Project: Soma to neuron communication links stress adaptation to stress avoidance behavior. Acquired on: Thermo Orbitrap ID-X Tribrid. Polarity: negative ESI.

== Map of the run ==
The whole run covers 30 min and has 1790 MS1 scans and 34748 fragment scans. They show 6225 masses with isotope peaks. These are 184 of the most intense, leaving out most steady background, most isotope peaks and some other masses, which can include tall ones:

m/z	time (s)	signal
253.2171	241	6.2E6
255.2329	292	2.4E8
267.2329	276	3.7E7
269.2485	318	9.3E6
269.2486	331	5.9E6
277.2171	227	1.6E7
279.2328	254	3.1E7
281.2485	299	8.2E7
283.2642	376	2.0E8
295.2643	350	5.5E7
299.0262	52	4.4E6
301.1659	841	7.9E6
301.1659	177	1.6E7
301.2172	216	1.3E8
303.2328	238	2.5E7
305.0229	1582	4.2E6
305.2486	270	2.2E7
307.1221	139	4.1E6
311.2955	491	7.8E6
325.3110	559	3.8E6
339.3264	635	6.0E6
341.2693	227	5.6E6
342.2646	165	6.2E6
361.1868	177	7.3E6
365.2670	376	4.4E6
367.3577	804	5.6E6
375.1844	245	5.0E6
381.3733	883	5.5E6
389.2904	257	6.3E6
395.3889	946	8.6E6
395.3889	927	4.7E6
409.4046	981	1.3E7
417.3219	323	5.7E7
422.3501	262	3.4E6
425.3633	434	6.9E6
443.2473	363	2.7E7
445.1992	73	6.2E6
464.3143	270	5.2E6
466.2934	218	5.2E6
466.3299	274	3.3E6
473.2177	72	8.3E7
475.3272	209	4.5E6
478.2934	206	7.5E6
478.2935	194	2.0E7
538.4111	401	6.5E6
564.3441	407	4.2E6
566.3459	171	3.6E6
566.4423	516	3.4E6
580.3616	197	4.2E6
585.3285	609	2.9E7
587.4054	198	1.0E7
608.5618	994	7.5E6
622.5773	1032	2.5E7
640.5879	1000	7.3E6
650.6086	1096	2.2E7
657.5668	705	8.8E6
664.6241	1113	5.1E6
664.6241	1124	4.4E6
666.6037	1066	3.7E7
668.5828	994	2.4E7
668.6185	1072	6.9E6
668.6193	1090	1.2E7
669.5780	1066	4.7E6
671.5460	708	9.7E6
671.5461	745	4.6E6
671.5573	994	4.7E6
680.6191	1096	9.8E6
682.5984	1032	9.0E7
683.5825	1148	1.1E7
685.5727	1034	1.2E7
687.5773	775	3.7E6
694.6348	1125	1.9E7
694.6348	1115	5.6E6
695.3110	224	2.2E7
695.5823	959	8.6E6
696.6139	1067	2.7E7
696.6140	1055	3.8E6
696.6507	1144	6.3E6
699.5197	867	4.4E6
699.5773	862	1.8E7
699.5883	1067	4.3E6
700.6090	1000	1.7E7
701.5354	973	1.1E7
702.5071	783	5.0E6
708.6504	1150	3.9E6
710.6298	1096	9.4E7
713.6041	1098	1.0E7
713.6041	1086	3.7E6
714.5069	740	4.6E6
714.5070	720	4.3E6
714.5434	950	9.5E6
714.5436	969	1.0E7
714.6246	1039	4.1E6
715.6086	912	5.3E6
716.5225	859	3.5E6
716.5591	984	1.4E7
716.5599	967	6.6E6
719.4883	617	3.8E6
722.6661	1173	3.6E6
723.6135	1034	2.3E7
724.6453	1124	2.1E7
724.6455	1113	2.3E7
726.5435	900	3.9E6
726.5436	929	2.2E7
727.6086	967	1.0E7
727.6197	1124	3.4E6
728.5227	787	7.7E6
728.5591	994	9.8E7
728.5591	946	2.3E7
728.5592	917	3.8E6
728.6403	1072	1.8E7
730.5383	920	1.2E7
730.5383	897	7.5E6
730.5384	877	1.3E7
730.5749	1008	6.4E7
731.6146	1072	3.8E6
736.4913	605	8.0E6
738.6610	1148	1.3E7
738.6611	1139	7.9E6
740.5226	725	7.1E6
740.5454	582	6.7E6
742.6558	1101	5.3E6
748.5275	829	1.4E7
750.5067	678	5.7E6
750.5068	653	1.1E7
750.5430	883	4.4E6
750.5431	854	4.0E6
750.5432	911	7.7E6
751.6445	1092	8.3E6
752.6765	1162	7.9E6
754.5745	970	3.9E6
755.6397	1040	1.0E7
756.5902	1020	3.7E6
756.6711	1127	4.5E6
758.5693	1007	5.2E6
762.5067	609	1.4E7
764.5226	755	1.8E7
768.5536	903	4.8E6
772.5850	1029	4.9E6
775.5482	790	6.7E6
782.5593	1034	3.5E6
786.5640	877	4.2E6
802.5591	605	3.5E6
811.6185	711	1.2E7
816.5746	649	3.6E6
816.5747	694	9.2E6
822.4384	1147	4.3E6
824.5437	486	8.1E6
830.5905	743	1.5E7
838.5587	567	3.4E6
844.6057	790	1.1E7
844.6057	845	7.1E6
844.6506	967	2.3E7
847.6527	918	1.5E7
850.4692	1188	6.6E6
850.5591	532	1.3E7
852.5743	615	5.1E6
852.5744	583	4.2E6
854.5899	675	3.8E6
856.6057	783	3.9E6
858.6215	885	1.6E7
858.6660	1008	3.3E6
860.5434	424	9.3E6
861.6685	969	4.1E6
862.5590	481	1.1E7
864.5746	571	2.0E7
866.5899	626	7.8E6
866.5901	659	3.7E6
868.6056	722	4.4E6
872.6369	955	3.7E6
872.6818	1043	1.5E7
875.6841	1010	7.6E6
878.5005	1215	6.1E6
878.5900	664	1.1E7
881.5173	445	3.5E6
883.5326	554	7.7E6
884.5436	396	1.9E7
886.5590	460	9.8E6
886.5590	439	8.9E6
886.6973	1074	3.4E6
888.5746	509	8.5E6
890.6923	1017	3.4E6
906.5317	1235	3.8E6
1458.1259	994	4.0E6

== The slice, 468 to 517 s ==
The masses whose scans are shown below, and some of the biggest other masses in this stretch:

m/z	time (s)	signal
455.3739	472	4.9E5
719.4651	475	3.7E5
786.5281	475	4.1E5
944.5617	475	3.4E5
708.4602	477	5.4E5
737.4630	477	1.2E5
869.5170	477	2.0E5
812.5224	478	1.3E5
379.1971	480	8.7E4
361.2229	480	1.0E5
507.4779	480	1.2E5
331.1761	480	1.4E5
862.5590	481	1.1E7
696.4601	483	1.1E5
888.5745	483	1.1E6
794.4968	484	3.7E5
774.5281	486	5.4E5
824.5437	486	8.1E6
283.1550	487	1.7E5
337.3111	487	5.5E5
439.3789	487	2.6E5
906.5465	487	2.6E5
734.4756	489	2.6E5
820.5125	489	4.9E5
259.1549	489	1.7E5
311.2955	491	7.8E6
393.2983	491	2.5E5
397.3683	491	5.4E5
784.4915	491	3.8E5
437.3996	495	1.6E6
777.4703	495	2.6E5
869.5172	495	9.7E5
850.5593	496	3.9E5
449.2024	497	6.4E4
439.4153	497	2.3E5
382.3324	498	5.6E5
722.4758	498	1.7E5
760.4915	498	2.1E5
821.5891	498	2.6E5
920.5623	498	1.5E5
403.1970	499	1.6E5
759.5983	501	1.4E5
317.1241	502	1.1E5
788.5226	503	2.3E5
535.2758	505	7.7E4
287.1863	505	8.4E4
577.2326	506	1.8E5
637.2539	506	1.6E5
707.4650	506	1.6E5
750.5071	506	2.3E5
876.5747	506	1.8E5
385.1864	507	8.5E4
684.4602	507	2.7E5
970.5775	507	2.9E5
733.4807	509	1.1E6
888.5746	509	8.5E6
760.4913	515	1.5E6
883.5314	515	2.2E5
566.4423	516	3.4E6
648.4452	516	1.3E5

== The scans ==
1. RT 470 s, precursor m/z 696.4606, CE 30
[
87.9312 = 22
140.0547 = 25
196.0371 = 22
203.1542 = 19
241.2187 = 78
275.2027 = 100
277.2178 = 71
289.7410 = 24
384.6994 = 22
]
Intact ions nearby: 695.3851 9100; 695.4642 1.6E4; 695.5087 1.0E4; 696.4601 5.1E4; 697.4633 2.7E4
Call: PE 15:0_18:4, C38H68NO8P, [M-H]-; phosphatidylethanolamine by its class-specific fragments.
Fragment ions:
- 277.2178 C18H29O2-
- 196.0371 C5H11NO5P-

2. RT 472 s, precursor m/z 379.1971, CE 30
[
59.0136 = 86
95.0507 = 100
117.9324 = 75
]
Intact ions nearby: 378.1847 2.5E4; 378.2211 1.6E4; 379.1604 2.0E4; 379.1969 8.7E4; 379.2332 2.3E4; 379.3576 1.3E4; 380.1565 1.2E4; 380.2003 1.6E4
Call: Composition C17H31O9-; not identified further. This ion alone may not settle the call. (p = 0.96).
Fragment ions:
- 95.0507 C6H7O-
- 59.0136 C2H3O2-

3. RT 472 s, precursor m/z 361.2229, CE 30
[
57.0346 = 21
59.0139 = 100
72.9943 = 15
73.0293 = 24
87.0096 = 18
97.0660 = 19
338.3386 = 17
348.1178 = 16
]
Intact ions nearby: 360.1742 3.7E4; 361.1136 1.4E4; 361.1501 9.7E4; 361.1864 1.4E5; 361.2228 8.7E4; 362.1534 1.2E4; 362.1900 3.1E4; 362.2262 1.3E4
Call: Composition C18H33O7-; not identified further. (p = 0.99).
Fragment ions:
- 97.0660 C6H9O-
- 87.0096 C3H3O3-
- 73.0293 C3H5O2-
- 59.0139 C2H3O2-
- 57.0346 C3H5O-

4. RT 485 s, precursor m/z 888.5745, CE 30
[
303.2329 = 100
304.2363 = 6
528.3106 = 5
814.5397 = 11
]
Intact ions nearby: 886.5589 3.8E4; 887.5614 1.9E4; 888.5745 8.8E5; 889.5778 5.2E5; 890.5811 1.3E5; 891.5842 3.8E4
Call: Fragments are those of a phosphatidylcholine. Mass fits PC 20:4_20:4, C48H80NO8P, as [M+CH3COO]-. Double-bond positions are not determined.
Fragment ions:
- 814.5397 C47H77NO8P- (loss of C3H6O2)
- 528.3106 C27H47NO7P-
- 303.2329 C20H31O2-

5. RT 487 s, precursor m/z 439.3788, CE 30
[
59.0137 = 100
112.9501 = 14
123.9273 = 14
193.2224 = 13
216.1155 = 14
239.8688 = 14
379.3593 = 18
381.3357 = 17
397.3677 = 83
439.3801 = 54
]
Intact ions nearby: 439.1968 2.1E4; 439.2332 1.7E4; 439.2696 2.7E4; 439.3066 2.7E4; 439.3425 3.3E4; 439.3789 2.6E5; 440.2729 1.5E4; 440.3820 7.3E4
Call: Composition C27H51O4-; not identified further. (p = 1.00).
Fragment ions:
- 439.3801 C27H51O4- precursor
- 397.3677 C25H49O3- (loss of C2H2O)
- 59.0137 C2H3O2-

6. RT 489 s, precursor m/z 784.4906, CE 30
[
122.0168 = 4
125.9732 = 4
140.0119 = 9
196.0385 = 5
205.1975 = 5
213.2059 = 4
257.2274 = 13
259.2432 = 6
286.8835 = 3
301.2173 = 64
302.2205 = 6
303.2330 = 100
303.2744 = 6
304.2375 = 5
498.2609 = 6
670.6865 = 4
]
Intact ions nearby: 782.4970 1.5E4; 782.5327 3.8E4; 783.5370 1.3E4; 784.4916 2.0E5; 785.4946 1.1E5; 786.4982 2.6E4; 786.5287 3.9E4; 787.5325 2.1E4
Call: Fragments are those of a phosphatidylethanolamine. Mass fits PE 20:4_20:5, C45H72NO8P, as [M-H]-. Chain lengths come from the fragments; sn-positions and double-bond positions are open.
Fragment ions:
- 303.2330 C20H31O2-
- 301.2173 C20H29O2-
- 259.2432 C19H31-
- 257.2274 C19H29-
- 196.0385 C5H11NO5P-
- 140.0119 C2H7NO4P-

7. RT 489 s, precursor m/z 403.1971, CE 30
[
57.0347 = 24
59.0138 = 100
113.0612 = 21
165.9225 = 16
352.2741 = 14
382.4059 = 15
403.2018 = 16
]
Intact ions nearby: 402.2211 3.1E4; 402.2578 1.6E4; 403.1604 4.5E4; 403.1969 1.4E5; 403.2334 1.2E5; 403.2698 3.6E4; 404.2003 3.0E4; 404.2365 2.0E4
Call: Composition C19H31O9-; not identified further. (p = 0.93).
Fragment ions:
- 403.2018 C19H31O9- precursor
- 113.0612 C6H9O2-
- 59.0138 C2H3O2-
- 57.0347 C3H5O-

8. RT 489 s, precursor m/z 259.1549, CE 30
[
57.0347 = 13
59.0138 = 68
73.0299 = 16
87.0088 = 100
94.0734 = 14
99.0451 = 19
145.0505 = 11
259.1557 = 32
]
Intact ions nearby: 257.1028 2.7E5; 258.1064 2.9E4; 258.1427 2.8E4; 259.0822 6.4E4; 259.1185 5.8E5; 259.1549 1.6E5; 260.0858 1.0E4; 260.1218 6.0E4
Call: Composition C13H23O5-; not identified further. (p = 1.00).
Fragment ions:
- 259.1557 C13H23O5- precursor
- 145.0505 C6H9O4-
- 99.0451 C5H7O2-
- 87.0088 C3H3O3-
- 73.0299 C3H5O2-
- 59.0138 C2H3O2-
- 57.0347 C3H5O-

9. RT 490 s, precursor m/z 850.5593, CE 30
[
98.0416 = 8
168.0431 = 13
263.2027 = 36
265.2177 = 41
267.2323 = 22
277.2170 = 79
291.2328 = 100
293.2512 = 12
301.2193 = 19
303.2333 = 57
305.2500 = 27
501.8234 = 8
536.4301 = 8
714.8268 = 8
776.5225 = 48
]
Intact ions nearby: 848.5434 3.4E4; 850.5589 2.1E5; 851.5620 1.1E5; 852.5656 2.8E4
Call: Level 3: PC 37:6 | C45H78NO8P | [M+CH3COO]-. Only the total of carbons and double bonds is known.
Fragment ions:
- 776.5225 C44H75NO8P- (loss of C3H6O2)
- 303.2333 C20H31O2-
- 291.2328 C19H31O2-
- 277.2170 C18H29O2-
- 267.2323 C17H31O2-
- 265.2177 C17H29O2-
- 168.0431 C4H11NO4P-

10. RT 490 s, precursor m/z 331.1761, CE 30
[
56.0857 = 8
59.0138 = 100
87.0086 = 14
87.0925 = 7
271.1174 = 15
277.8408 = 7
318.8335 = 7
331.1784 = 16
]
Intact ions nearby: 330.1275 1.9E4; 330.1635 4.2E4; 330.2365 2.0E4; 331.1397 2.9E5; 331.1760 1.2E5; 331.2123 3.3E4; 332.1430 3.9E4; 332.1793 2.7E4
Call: Composition C16H27O7-; not identified further. (p = 0.98).
Fragment ions:
- 331.1784 C16H27O7- precursor
- 87.0086 C3H3O3-
- 59.0138 C2H3O2-

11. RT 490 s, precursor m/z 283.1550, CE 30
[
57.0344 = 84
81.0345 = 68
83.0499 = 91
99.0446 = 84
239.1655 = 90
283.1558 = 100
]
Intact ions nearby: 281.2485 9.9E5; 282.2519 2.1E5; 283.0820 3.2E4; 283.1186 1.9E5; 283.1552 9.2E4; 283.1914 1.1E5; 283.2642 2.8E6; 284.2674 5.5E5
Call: Composition C15H23O5-; not identified further. (p = 0.98).
Fragment ions:
- 283.1558 C15H23O5- precursor
- 239.1655 C14H23O3- (loss of CO2)
- 99.0446 C5H7O2-
- 83.0499 C5H7O-
- 81.0345 C5H5O-
- 57.0344 C3H5O-

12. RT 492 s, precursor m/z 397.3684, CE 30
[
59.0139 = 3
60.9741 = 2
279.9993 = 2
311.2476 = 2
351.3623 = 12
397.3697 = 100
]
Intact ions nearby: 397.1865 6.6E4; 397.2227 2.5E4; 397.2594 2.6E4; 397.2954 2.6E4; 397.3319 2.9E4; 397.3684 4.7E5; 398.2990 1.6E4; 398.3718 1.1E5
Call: Composition C25H49O3-; not identified further. (p = 0.98). Likely class: Fatty Acyls.
Fragment ions:
- 397.3697 C25H49O3- precursor
- 351.3623 C24H47O- (loss of CH2O2)
- 59.0139 C2H3O2-

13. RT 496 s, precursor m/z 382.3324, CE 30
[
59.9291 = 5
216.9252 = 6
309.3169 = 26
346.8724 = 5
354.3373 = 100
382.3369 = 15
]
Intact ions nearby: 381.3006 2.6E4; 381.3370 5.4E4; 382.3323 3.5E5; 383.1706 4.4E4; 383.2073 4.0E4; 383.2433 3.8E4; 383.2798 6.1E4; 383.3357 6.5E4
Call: Composition C23H44NO3-; not identified further. (p = 0.93).
Fragment ions:
- 382.3369 C23H44NO3- precursor
- 354.3373 C22H44NO2- (loss of CO)
- 309.3169 C21H41O- (loss of C2H3NO2)

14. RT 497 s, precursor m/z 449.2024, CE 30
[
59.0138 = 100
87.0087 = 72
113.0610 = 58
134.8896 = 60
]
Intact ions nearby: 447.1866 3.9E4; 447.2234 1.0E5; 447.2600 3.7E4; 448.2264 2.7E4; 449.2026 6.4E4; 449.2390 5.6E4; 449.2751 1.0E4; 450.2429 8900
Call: Composition C20H33O11-; not identified further. This ion alone may not settle the call. (p = 0.91).
Fragment ions:
- 113.0610 C6H9O2-
- 87.0087 C3H3O3-
- 59.0138 C2H3O2-

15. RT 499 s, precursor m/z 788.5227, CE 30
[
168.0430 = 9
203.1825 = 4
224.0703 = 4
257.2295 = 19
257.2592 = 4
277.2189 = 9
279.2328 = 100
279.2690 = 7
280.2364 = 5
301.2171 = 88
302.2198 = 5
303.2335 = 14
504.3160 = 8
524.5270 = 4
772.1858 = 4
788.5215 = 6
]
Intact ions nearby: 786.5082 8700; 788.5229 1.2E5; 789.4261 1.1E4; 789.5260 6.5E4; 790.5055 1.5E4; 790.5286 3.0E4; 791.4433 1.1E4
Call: Ion C45H75NO8P-, likely [M-H]- of C45H76NO8P; structure open. (p = 1.00).
Fragment ions:
- 788.5215 C45H75NO8P- precursor
- 303.2335 C20H31O2-
- 301.2171 C20H29O2-
- 279.2690 C19H35O-
- 279.2328 C18H31O2-
- 168.0430 C4H11NO4P-
Ranked candidates for C45H76NO8P [M-H]-:
- CCC=CCC=CCC=CCC=CCC=CCCCC(=O)OC(COC(=O)CCCCCCCC=CCC=CCCCCC)COP(=O)(O)OCCN(C)C (43%)
- CCC=CCC=CCC=CCC=CCC=CCCCC(=O)OCC(COP(=O)(O)OCCN(C)C)OC(=O)CCCCCCCC=CCC=CCCCCC (27%)
- none of these (30%)

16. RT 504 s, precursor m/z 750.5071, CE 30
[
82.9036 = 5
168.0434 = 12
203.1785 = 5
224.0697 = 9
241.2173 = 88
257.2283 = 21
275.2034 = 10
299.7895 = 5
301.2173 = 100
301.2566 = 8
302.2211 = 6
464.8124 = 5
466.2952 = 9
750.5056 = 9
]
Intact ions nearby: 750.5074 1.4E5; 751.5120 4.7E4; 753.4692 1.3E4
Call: Ion C42H73NO8P-, likely [M-H]- of C42H74NO8P; structure open. (p = 0.99). Likely class: Glycerophospholipids.
Fragment ions:
- 750.5056 C42H73NO8P- precursor
- 301.2173 C20H29O2-
- 257.2283 C19H29-
- 241.2173 C15H29O2-
- 224.0697 C7H15NO5P-
- 168.0434 C4H11NO4P-
Ranked candidates for C42H74NO8P [M-H]-:
- PE-NMe2(15:0/20:5(5Z,8Z,11Z,14Z,17Z)), CCC=CCC=CCC=CCC=CCC=CCCCC(=O)OC(COC(=O)CCCCCCCCCCCCCC)COP(=O)(O)OCCN(C)C (24%)
- PE-NMe2(20:5(5Z,8Z,11Z,14Z,17Z)/15:0), CCC=CCC=CCC=CCC=CCC=CCCCC(=O)OCC(COP(=O)(O)OCCN(C)C)OC(=O)CCCCCCCCCCCCCC (23%)
- none of these (53%)

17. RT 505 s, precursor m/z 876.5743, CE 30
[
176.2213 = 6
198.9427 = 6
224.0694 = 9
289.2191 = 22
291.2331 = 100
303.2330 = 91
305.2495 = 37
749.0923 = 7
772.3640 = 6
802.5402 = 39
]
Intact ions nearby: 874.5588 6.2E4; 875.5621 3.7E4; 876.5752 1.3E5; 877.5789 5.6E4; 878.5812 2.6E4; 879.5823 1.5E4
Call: The fragments point to phosphatidylcholine: PC 19:3_20:4, C47H80NO8P, [M+CH3COO]-.
Fragment ions:
- 802.5402 C46H77NO8P- (loss of C3H6O2)
- 305.2495 C20H33O2-
- 303.2330 C20H31O2-
- 291.2331 C19H31O2-
- 224.0694 C7H15NO5P-

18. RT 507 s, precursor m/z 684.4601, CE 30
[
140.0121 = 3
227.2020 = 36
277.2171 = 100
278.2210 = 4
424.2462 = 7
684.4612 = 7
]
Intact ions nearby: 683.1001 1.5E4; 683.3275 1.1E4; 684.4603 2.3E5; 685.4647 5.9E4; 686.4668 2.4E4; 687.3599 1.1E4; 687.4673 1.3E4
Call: [M-H]- of PE 14:0_18:3, C37H68NO8P (rule-based lipid annotation).
Fragment ions:
- 684.4612 C37H67NO8P- precursor
- 424.2462 C19H39NO7P-
- 277.2171 C18H29O2-
- 227.2020 C14H27O2-

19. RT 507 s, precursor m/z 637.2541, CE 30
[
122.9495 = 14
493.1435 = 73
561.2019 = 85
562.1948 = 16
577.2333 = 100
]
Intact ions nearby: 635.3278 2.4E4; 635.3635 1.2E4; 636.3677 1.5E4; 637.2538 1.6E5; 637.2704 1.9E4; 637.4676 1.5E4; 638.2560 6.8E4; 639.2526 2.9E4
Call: Precursor ion composition C31H38FN8O2S2-; no structure assigned.
Fragment ions:
- 577.2333 C29H34FN8S2- (loss of C2H4O2)
- 562.1948 C27H30N8O2S2-•
- 561.2019 C28H30FN8S2- (loss of C3H8O2)
- 493.1435 C27H26FN2O2S2-

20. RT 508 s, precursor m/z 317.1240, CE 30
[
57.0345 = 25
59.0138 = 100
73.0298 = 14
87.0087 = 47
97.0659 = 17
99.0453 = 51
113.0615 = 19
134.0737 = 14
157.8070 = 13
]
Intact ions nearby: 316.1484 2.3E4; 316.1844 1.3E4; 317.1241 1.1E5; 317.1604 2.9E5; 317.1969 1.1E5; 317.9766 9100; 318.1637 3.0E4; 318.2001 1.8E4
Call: Ion formula probably C14H21O8-. (p = 0.57) The spectrum may be mixed.
Fragment ions:
- 134.0737 C9H10O-•
- 113.0615 C6H9O2-
- 99.0453 C5H7O2-
- 97.0659 C6H9O-
- 87.0087 C3H3O3-
- 73.0298 C3H5O2-
- 59.0138 C2H3O2-
- 57.0345 C3H5O-

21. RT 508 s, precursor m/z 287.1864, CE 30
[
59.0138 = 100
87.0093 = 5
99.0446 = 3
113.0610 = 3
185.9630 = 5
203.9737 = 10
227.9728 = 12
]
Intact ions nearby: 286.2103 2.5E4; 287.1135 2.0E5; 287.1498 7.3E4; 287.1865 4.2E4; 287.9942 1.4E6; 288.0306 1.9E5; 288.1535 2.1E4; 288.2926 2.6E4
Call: Ion formula probably C15H27O5-. This ion alone may not settle the call. (p = 0.77) The spectrum may be mixed.
Fragment ions:
- 87.0093 C3H3O3-
- 59.0138 C2H3O2-

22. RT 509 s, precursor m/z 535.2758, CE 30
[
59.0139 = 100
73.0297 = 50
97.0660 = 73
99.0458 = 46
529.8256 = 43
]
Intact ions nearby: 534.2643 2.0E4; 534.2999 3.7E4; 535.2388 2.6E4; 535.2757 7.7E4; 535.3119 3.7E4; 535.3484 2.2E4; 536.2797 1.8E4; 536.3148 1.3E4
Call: Ion formula probably C25H43O12-. This ion alone may not settle the call. (p = 0.67) The spectrum may be mixed.
Fragment ions:
- 99.0458 C5H7O2-
- 97.0660 C6H9O-
- 73.0297 C3H5O2-
- 59.0139 C2H3O2-

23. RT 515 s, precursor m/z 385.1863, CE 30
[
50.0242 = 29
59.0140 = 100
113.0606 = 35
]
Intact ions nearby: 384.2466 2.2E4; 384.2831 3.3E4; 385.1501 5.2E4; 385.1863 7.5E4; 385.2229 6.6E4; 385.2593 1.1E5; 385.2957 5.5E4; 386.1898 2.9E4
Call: Ion formula probably C19H29O8-. (p = 0.72) The spectrum may be mixed.
Fragment ions:
- 113.0606 C6H9O2-
- 59.0140 C2H3O2-

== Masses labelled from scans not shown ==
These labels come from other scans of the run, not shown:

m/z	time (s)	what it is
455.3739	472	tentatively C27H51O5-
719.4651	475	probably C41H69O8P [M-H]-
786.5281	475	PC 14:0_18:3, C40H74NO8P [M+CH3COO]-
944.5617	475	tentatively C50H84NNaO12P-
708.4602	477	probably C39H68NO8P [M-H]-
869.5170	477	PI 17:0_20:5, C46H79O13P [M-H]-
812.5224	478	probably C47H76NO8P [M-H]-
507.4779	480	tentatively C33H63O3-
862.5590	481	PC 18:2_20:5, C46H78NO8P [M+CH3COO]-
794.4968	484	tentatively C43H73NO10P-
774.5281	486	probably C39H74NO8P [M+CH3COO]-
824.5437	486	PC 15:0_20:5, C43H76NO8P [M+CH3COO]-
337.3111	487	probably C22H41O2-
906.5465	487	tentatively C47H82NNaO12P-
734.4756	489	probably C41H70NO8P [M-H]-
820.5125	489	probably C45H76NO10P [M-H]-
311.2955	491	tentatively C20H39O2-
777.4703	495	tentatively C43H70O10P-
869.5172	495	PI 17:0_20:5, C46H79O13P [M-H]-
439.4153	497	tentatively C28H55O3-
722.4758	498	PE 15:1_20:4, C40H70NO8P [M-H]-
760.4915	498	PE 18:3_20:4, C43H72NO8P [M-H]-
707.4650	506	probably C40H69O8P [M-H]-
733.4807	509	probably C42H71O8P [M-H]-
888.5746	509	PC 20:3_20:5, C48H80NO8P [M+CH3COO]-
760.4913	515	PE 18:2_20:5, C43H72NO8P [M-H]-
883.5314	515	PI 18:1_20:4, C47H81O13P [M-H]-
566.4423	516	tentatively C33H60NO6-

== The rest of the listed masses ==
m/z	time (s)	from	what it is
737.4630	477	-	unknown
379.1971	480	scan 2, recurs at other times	probably C17H31O9- (perhaps background, or a peak's tail)
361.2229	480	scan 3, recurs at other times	C18H33O7- (perhaps background, or a peak's tail)
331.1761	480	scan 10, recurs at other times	C16H27O7- (perhaps background, or a peak's tail)
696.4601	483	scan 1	PE 15:0_18:4, C38H68NO8P [M-H]-
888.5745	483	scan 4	PC 20:4_20:4, C48H80NO8P [M+CH3COO]-
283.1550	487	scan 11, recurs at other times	C15H23O5- (perhaps background, or a peak's tail)
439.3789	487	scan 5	C27H51O4-
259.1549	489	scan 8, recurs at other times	C13H23O5- (perhaps background, or a peak's tail)
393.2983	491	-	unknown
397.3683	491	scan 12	C25H49O3-
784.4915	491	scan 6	PE 20:4_20:5, C45H72NO8P [M-H]-
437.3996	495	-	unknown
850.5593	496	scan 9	PC 37:6, C45H78NO8P [M+CH3COO]-
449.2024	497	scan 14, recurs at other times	probably C20H33O11- (perhaps background, or a peak's tail)
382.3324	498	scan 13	C23H44NO3-
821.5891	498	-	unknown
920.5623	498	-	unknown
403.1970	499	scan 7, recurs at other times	C19H31O9- (perhaps background, or a peak's tail)
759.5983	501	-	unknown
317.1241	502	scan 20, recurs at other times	tentatively C14H21O8- (the spectrum may be mixed) (perhaps background, or a peak's tail)
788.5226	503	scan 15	probably C45H76NO8P [M-H]-
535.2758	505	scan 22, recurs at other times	tentatively C25H43O12- (the spectrum may be mixed) (perhaps background, or a peak's tail)
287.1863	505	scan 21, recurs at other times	tentatively C15H27O5- (the spectrum may be mixed) (perhaps background, or a peak's tail)
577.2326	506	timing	probably an in-source fragment of the molecule that gives 637.2539 (C31H38FN8O2S2-)
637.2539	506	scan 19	C31H38FN8O2S2-
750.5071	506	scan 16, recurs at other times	probably C42H74NO8P [M-H]- (perhaps background, or a peak's tail)
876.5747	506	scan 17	PC 19:3_20:4, C47H80NO8P [M+CH3COO]-
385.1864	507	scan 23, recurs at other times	tentatively C19H29O8- (the spectrum may be mixed) (perhaps background, or a peak's tail)
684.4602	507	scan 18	PE 14:0_18:3, C37H68NO8P [M-H]-
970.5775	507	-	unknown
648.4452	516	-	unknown